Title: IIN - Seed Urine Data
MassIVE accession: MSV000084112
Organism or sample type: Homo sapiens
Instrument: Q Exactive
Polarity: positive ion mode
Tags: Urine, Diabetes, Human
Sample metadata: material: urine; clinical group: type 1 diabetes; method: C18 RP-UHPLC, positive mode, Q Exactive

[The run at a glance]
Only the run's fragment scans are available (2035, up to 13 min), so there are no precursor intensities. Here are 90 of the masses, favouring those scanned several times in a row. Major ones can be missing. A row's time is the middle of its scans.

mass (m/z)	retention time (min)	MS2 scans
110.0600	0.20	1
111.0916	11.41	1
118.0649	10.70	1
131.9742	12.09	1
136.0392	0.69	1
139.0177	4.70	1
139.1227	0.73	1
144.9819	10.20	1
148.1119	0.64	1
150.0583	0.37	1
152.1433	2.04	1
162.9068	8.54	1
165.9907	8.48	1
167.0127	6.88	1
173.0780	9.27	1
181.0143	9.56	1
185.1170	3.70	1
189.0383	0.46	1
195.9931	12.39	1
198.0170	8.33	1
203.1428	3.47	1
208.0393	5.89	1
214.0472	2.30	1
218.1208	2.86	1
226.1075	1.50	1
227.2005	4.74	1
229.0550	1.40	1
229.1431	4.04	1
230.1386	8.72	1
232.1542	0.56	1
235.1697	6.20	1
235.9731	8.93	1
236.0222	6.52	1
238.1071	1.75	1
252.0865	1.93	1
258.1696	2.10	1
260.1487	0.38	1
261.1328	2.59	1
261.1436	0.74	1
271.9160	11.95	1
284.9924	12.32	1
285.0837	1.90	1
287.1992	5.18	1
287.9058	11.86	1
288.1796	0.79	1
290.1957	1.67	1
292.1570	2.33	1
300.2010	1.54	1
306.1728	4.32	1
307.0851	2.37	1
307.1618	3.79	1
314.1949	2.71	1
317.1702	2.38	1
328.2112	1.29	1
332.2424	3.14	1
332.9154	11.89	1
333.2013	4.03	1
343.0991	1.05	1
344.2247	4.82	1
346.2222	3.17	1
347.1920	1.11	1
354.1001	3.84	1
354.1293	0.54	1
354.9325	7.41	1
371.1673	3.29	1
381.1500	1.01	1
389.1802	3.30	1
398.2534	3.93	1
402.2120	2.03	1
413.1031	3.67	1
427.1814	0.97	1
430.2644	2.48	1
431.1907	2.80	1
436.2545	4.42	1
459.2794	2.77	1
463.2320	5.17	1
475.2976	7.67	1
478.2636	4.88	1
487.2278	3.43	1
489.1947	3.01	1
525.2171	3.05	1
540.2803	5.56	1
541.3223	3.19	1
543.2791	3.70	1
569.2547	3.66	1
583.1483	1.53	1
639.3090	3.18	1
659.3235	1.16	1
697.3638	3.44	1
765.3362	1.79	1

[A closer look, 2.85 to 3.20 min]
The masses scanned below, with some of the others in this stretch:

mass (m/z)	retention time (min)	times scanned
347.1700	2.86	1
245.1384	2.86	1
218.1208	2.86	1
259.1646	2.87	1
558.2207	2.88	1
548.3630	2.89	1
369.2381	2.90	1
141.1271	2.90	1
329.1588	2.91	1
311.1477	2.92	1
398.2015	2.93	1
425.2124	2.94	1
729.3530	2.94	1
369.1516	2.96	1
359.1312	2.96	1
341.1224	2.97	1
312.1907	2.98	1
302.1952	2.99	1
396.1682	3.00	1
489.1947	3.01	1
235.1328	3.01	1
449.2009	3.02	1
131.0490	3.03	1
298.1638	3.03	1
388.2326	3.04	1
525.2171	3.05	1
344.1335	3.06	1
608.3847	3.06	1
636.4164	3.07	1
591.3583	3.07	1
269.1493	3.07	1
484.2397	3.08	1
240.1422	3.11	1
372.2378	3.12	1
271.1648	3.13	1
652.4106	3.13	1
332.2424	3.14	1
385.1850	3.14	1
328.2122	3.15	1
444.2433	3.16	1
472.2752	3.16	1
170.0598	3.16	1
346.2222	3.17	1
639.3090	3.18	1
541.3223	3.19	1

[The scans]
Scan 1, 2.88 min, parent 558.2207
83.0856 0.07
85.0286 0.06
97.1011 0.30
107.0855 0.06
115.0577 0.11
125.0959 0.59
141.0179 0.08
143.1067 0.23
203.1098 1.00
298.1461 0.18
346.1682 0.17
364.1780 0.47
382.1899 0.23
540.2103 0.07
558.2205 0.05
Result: Ranked ion formulas (unconfirmed): C22H40NO13S+, score 0.28. Neutral losses: C6H8O6 to 382.1899. Fragments with one fitting formula: 143.1067 C8H15O2+, 141.0179 C6H5O4+, 125.0959 C8H13O+, 107.0855 C8H11+, 97.1011 C7H13+, 85.0286 C4H5O2+, 83.0856 C6H11+.

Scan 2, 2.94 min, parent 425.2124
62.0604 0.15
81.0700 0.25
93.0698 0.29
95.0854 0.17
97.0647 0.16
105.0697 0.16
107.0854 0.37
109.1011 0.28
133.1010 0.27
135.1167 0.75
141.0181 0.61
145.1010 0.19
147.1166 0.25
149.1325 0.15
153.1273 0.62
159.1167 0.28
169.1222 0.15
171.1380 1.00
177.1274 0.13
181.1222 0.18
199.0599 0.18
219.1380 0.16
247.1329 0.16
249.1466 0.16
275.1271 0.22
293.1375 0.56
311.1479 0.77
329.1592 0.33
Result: Ranked ion formulas (unconfirmed): C17H33N2O10+, score 0.74. Under C17H33N2O10+: fragments: 329.1592 C16H25O7+, 311.1479 C16H23O6+, 293.1375 C16H21O5+, 275.1271 C16H19O4+, 247.1329 C15H19O3+, 219.1380 C14H19O2+, 199.0599 C9H11O5+, 181.1222 C11H17O2+, 177.1274 C12H17O+, 171.1380 C10H19O2+, 169.1222 C10H17O2+, 159.1167 C12H15+, 153.1273 C10H17O+, 149.1325 C11H17+, 147.1166 C11H15+, 145.1010 C11H13+, 141.0181 C6H5O4+, 135.1167 C10H15+, 133.1010 C10H13+, 109.1011 C8H13+, 107.0854 C8H11+, 105.0697 C8H9+, 97.0647 C6H9O+, 95.0854 C7H11+, 93.0698 C7H9+, 81.0700 C6H9+, 62.0604 C2H8NO+.

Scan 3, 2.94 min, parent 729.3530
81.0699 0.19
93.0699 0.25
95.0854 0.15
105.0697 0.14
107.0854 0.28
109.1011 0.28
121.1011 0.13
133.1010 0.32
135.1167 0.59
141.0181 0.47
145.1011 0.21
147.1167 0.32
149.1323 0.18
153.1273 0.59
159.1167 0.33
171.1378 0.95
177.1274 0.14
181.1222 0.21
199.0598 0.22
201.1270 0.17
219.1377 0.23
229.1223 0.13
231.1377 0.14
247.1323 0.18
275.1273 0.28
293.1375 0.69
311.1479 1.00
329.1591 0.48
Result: Ion C32H57O18+; neutral C32H56O18, RDBE 5; structure open.
Peak formulas, by exact mass: 329.1591: C16H25O7+ | 311.1479: C16H23O6+ | 293.1375: C16H21O5+ | 275.1273: C16H19O4+ | 247.1323: C15H19O3+ | 231.1377: C15H19O2+ | 229.1223: C15H17O2+ | 219.1377: C14H19O2+ | 201.1270: C14H17O+ | 199.0598: C9H11O5+ | 181.1222: C11H17O2+ | 177.1274: C12H17O+ | 171.1378: C10H19O2+ | 159.1167: C12H15+ | 153.1273: C10H17O+ | 149.1323: C11H17+ | 147.1167: C11H15+ | 145.1011: C11H13+ | 141.0181: C6H5O4+ | 135.1167: C10H15+ | 133.1010: C10H13+ | 121.1011: C9H13+ | 109.1011: C8H13+ | 107.0854: C8H11+ | 105.0697: C8H9+ | 95.0854: C7H11+ | 93.0699: C7H9+ | 81.0699: C6H9+

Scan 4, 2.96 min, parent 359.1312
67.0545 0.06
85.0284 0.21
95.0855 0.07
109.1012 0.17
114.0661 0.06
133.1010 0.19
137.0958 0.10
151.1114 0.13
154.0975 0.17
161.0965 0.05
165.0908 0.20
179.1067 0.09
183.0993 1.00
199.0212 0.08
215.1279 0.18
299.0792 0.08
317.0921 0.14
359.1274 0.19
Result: Likely formula C14H24O9 ([M+Na]+, ion C14H24NaO9+). This ion alone may not settle the call. (p = 0.92).
Peak formulas, by exact mass: 359.1274: C14H24NaO9+ (precursor) | 215.1279: C11H19O4+ loss of C3H5NaO5 | 199.0212: C6H8NaO6+ loss of C8H16O3 | 183.0993: C8H16NaO3+ loss of C6H8O6 | 179.1067: C11H15O2+ | 165.0908: C10H13O2+ | 161.0965: C11H13O+ | 151.1114: C10H15O+ | 137.0958: C9H13O+ | 133.1010: C10H13+ | 109.1012: C8H13+ | 95.0855: C7H11+ | 85.0284: C4H5O2+ | 67.0545: C5H7+

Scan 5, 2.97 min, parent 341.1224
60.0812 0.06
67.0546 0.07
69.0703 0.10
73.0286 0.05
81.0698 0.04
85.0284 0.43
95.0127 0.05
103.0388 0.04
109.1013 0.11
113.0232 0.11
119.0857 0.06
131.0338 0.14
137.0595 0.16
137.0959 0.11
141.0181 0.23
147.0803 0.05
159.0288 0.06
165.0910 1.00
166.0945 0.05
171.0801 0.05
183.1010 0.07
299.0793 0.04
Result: The ion is C16H21O8+. (p = 0.92).
Peak formulas, by exact mass: 183.1010: C10H15O3+ loss of C6H6O5 | 171.0801: C12H11O+ loss of C4H10O7 | 165.0910: C10H13O2+ loss of C6H8O6 | 159.0288: C6H7O5+ loss of C10H14O3 | 147.0803: C10H11O+ loss of C6H10O7 | 141.0181: C6H5O4+ | 137.0959: C9H13O+ | 137.0595: C8H9O2+ | 131.0338: C5H7O4+ | 119.0857: C9H11+ | 113.0232: C5H5O3+ | 109.1013: C8H13+ | 103.0388: C4H7O3+ | 95.0127: C5H3O2+ | 85.0284: C4H5O2+ | 81.0698: C6H9+ | 73.0286: C3H5O2+ | 69.0703: C5H9+ | 67.0546: C5H7+

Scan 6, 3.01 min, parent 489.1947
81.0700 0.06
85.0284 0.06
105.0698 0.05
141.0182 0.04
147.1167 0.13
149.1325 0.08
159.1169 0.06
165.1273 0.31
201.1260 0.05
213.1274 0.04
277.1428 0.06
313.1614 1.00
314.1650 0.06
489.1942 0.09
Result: Ranked ion formulas (unconfirmed): C27H29N4O3S+, score 0.14. Fragments with one fitting formula: 165.1273 C11H17O+, 159.1169 C12H15+, 149.1325 C11H17+, 147.1167 C11H15+, 105.0698 C8H9+, 85.0284 C4H5O2+, 81.0700 C6H9+.

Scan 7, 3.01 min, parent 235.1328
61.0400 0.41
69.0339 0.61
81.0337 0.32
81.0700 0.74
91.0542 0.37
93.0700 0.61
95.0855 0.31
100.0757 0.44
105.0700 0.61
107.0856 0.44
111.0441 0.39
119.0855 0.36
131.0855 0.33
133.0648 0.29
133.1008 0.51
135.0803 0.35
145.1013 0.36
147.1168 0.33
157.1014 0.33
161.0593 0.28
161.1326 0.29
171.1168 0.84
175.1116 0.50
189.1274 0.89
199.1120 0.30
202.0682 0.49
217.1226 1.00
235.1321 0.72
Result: The ion is C14H19O3+. (p = 1.00).
Peak formulas, by exact mass: 235.1321: C14H19O3+ (precursor) | 217.1226: C14H17O2+ loss of H2O | 199.1120: C14H15O+ loss of 2 H2O | 189.1274: C13H17O+ loss of CH2O2 | 175.1116: C12H15O+ loss of C2H4O2 | 171.1168: C13H15+ loss of CH2O2 + H2O | 161.1326: C12H17+ loss of C2H2O3 | 161.0593: C10H9O2+ loss of C4H10O | 157.1014: C12H13+ loss of C2H6O3 | 147.1168: C11H15+ loss of C3H4O3 | 145.1013: C11H13+ loss of C3H6O3 | 135.0803: C9H11O+ loss of C5H8O2 | 133.1008: C10H13+ loss of C4H6O3 | 133.0648: C9H9O+ loss of C5H10O2 | 131.0855: C10H11+ loss of C4H8O3 | 119.0855: C9H11+ loss of C5H8O3 | 111.0441: C6H7O2+ loss of C8H12O | 107.0856: C8H11+ loss of C6H8O3 | 105.0700: C8H9+ loss of C6H10O3 | 95.0855: C7H11+ loss of C7H8O3 | 93.0700: C7H9+ loss of C7H10O3 | 91.0542: C7H7+ loss of C7H12O3 | 81.0700: C6H9+ loss of C8H10O3 | 81.0337: C5H5O+ loss of C9H14O2 | 69.0339: C4H5O+ loss of C10H14O2

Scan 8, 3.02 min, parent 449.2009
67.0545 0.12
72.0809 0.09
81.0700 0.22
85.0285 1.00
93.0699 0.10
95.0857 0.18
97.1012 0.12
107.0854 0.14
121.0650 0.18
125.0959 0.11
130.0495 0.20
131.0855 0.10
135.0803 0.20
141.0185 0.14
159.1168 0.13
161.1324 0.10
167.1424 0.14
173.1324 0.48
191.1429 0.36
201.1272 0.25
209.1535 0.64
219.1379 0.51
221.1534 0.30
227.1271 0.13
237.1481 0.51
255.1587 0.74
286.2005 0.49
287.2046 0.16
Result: Likely formula C20H32O11 ([M+H]+, ion C20H33O11+). (p = 0.95).
Peak formulas, by exact mass: 255.1587: C14H23O4+ loss of C6H10O7 | 237.1481: C14H21O3+ | 227.1271: C12H19O4+ | 221.1534: C14H21O2+ | 219.1379: C14H19O2+ | 209.1535: C13H21O2+ | 201.1272: C14H17O+ | 191.1429: C13H19O+ | 173.1324: C13H17+ | 167.1424: C11H19O+ | 161.1324: C12H17+ | 159.1168: C12H15+ | 141.0185: C6H5O4+ | 135.0803: C9H11O+ | 131.0855: C10H11+ | 125.0959: C8H13O+ | 121.0650: C8H9O+ | 107.0854: C8H11+ | 97.1012: C7H13+ | 95.0857: C7H11+ | 93.0699: C7H9+ | 85.0285: C4H5O2+ | 81.0700: C6H9+ | 67.0545: C5H7+

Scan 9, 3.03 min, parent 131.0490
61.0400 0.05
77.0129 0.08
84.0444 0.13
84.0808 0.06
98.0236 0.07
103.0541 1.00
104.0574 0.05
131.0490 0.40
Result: The ion is C9H7O+. (p = 0.94).
Peak formulas, by exact mass: 131.0490: C9H7O+ (precursor) | 103.0541: C8H7+ loss of CO
Structure candidates, most likely first: Indenone, O=C1C=Cc2ccccc21 as [M+H]+ (0.05) | Cinnamic acid, O=C(O)C=Cc1ccccc1 as [M+H-H2O]+ (0.05) | none of these (0.90)

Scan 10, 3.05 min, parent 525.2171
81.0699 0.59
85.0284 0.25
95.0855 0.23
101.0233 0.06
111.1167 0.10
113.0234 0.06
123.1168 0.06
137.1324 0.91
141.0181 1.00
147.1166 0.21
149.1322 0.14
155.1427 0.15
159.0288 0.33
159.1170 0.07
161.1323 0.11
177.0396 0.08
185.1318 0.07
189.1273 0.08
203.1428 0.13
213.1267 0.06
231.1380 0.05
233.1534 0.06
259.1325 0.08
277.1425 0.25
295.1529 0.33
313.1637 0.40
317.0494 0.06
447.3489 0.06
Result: The ion is C22H37O14+. (p = 0.95).
Peak formulas, by exact mass: 313.1637: C16H25O6+ | 295.1529: C16H23O5+ | 277.1425: C16H21O4+ | 259.1325: C16H19O3+ | 233.1534: C15H21O2+ | 231.1380: C15H19O2+ | 213.1267: C15H17O+ | 203.1428: C14H19O+ | 189.1273: C13H17O+ | 185.1318: C14H17+ | 177.0396: C6H9O6+ | 161.1323: C12H17+ | 159.1170: C12H15+ | 159.0288: C6H7O5+ | 155.1427: C10H19O+ | 149.1322: C11H17+ | 147.1166: C11H15+ | 141.0181: C6H5O4+ | 137.1324: C10H17+ | 123.1168: C9H15+ | 113.0234: C5H5O3+ | 111.1167: C8H15+ | 101.0233: C4H5O3+ | 95.0855: C7H11+ | 85.0284: C4H5O2+ | 81.0699: C6H9+

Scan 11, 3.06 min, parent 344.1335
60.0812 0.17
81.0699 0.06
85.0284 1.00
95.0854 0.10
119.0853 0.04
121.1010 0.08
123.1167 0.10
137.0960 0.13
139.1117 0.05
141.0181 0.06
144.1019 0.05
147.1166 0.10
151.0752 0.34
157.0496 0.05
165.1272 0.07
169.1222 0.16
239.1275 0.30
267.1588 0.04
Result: The ion is C15H22NO8+. (p = 1.00). Likely class: Organooxygen compounds.
Peak formulas, by exact mass: 239.1275: C13H19O4+ loss of C2H3NO4 | 169.1222: C10H17O2+ loss of C5H5NO6 | 165.1272: C11H17O+ loss of C4H5NO7 | 157.0496: C7H9O4+ loss of C8H13NO4 | 151.0752: C9H11O2+ loss of C6H11NO6 | 147.1166: C11H15+ loss of C4H7NO8 | 141.0181: C6H5O4+ | 139.1117: C9H15O+ | 137.0960: C9H13O+ | 123.1167: C9H15+ | 121.1010: C9H13+ | 119.0853: C9H11+ | 95.0854: C7H11+ | 85.0284: C4H5O2+ | 81.0699: C6H9+

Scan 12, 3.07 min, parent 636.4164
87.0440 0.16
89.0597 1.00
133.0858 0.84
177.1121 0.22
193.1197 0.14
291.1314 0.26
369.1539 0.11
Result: The ion is C28H62NO14+. (p = 0.95). Likely class: Organooxygen compounds.
Peak formulas, by exact mass: 177.1121: C8H17O4+ | 133.0858: C6H13O3+ | 89.0597: C4H9O2+ | 87.0440: C4H7O2+

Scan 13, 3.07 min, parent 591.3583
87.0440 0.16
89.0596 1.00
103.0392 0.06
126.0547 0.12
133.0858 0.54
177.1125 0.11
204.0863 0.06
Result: [M+H]+ of C26H54O14: HO-PEG13-OH, OCCOCCOCCOCCOCCOCCOCCOCCOCCOCCOCCOCCOCCO. (p = 0.94). Likely class: Organooxygen compounds.
Peak formulas, by exact mass: 177.1125: C8H17O4+ from *CCOCCOCCOCCO | 133.0858: C6H13O3+ from *CCOCCOCCO | 103.0392: C4H7O3+ | 89.0596: C4H9O2+ from *CCOCCO | 87.0440: C4H7O2+
Structure candidates for C26H54O14 [M+H]+, most likely first: HO-PEG13-OH, OCCOCCOCCOCCOCCOCCOCCOCCOCCOCCOCCOCCOCCO (0.94) | none of these (0.06)

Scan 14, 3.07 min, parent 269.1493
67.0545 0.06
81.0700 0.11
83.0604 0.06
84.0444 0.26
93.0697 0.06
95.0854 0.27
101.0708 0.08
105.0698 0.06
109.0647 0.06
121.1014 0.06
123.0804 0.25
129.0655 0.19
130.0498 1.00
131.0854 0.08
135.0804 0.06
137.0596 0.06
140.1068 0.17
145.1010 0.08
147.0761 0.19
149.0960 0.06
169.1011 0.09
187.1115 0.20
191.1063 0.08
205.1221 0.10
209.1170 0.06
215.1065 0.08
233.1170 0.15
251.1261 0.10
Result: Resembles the [M+H]+ spectrum of FA 10:2 amide of glutamine (m/z 297.1809); the precursor differs by -C2H4. Ion C13H21N2O4+, neutral C13H20N2O4. Likely change: C2H4 fewer (chain two carbons shorter). The formula is firmer than the structure.
Peak formulas, by exact mass: 191.1063: C12H15O2+ loss of CH6N2O2 | 149.0960: C10H13O+ loss of C3H8N2O3 | 147.0761: C5H11N2O3+ loss of C8H10O | 145.1010: C11H13+ loss of C2H8N2O4 | 140.1068: C8H14NO+ loss of C5H7NO3 | 135.0804: C9H11O+ loss of C4H10N2O3 | 131.0854: C10H11+ loss of C3H10N2O4 | 130.0498: C5H8NO3+ loss of C8H13NO | 129.0655: C5H9N2O2+ loss of C8H12O2 | 123.0804: C8H11O+ loss of C5H10N2O3 | 121.1014: C9H13+ loss of C4H8N2O4 | 109.0647: C7H9O+ loss of C6H12N2O3 | 105.0698: C8H9+ loss of C5H12N2O4 | 101.0708: C4H9N2O+ loss of C9H12O3 | 95.0854: C7H11+ loss of C6H10N2O4 | 93.0697: C7H9+ loss of C6H12N2O4 | 84.0444: C4H6NO+ loss of C9H15NO3 | 83.0604: C4H7N2+ loss of C9H14O4 | 81.0700: C6H9+ loss of C7H12N2O4 | 67.0545: C5H7+

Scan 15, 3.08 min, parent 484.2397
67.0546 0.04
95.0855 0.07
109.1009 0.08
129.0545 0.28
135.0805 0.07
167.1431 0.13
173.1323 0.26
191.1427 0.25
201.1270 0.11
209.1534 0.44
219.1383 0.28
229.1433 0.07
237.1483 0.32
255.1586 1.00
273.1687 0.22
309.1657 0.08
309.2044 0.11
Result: Likely formula C20H34O12 ([M+NH4]+, ion C20H38NO12+). (p = 0.92). Likely class: Fatty Acyls.
Peak formulas, by exact mass: 273.1687: C14H25O5+ | 255.1586: C14H23O4+ | 237.1483: C14H21O3+ | 229.1433: C12H21O4+ | 219.1383: C14H19O2+ | 209.1534: C13H21O2+ | 201.1270: C14H17O+ | 191.1427: C13H19O+ | 173.1323: C13H17+ | 167.1431: C11H19O+ | 135.0805: C9H11O+ | 129.0545: C6H9O3+ | 109.1009: C8H13+ | 95.0855: C7H11+ | 67.0546: C5H7+

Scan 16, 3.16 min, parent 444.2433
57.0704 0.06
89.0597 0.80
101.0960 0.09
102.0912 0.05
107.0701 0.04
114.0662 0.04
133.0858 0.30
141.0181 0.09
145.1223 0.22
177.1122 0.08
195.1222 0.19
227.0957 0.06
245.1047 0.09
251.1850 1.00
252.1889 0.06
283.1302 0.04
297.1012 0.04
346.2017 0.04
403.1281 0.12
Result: Best ion formula, uncertain: C18H38NO11+. (p = 0.83).
Peak formulas, by exact mass: 251.1850: C12H27O5+ loss of C6H11NO6 | 195.1222: C8H19O5+ | 177.1122: C8H17O4+ | 145.1223: C8H17O2+ | 141.0181: C6H5O4+ | 133.0858: C6H13O3+ | 107.0701: C4H11O3+ | 101.0960: C6H13O+ | 89.0597: C4H9O2+ | 57.0704: C4H9+

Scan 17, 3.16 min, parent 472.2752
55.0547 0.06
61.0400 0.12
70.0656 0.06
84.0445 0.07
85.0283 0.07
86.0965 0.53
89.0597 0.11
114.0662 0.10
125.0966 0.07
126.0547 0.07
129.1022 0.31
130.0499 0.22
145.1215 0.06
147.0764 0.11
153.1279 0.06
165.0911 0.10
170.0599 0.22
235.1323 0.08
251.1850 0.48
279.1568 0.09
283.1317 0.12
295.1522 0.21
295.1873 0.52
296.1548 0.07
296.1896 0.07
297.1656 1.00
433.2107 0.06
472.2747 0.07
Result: Fragments with one fitting formula: 165.0911 C10H13O2+, 153.1279 C10H17O+, 147.0764 C5H11N2O3+, 130.0499 C5H8NO3+, 129.1022 C6H13N2O+, 126.0547 C6H8NO2+, 125.0966 C8H13O+, 114.0662 C4H8N3O+, 89.0597 C4H9O2+, 86.0965 C5H12N+, 85.0283 C4H5O2+, 84.0445 C4H6NO+, 70.0656 C4H8N+, 55.0547 C4H7+. Often a marker: 86.0965 (leucine or isoleucine immonium); isomers are possible.

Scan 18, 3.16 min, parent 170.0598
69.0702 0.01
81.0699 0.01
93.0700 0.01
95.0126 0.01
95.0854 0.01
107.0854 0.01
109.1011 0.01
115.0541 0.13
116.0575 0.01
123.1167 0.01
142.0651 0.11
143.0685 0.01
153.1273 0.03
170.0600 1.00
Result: The ion is C11H8NO+. (p = 1.00).
Peak formulas, by exact mass: 170.0600: C11H8NO+ (precursor) | 142.0651: C10H8N+ loss of CO | 115.0541: C9H7+ loss of C2HNO

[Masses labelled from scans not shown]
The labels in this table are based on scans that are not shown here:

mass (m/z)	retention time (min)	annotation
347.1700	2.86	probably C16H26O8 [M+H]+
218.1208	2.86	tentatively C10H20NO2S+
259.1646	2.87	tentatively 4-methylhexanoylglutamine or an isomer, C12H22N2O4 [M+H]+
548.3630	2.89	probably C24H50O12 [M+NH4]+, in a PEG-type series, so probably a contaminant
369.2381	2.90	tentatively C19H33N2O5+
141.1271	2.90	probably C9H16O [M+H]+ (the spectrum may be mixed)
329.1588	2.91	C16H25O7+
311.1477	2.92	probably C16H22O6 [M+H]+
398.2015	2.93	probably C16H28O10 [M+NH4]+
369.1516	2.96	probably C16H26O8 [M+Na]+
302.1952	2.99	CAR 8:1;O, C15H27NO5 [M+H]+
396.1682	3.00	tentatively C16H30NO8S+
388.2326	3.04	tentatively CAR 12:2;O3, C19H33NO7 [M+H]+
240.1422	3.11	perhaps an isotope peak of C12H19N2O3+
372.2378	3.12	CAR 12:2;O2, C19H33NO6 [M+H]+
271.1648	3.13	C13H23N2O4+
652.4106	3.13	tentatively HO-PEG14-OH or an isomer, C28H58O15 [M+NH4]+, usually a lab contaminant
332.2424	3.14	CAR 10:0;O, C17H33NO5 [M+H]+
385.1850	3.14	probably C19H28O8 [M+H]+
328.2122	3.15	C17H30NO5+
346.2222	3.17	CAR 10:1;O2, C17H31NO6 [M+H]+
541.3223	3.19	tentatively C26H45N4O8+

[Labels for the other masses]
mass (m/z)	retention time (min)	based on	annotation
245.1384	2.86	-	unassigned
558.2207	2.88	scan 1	unassigned
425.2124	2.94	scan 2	unassigned
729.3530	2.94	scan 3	C32H57O18+
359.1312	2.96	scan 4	probably C14H24O9 [M+Na]+
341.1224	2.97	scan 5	C16H21O8+
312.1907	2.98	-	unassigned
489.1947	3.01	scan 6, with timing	probably [M+Na]+ of the molecule that gives 484.2397 (C20H34O12)
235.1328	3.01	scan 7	C14H19O3+
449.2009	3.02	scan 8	probably C20H32O11 [M+H]+
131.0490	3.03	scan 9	C9H7O+
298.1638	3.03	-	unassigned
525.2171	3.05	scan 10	C22H37O14+
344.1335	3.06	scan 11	C15H22NO8+
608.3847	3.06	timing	probably [M+NH4]+ of the molecule that gives 591.3583 (HO-PEG13-OH), usually a lab contaminant
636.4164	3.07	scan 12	C28H62NO14+
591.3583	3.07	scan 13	HO-PEG13-OH, C26H54O14 [M+H]+, usually a lab contaminant
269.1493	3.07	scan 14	probably C13H20N2O4 [M+H]+
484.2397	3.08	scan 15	probably C20H34O12 [M+NH4]+
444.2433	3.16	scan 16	tentatively C18H38NO11+
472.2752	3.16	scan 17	unassigned
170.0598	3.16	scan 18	C11H8NO+
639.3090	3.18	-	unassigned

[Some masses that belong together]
- At 3.07 min, 2 masses probably come from one molecule, HO-PEG13-OH (C26H54O14), usually a lab contaminant: 591.3583 [M+H]+ and 608.3847 [M+NH4]+.
- At 3.08 min, 2 masses probably come from one molecule, C20H34O12: 484.2397 [M+NH4]+ and 489.1947 [M+Na]+.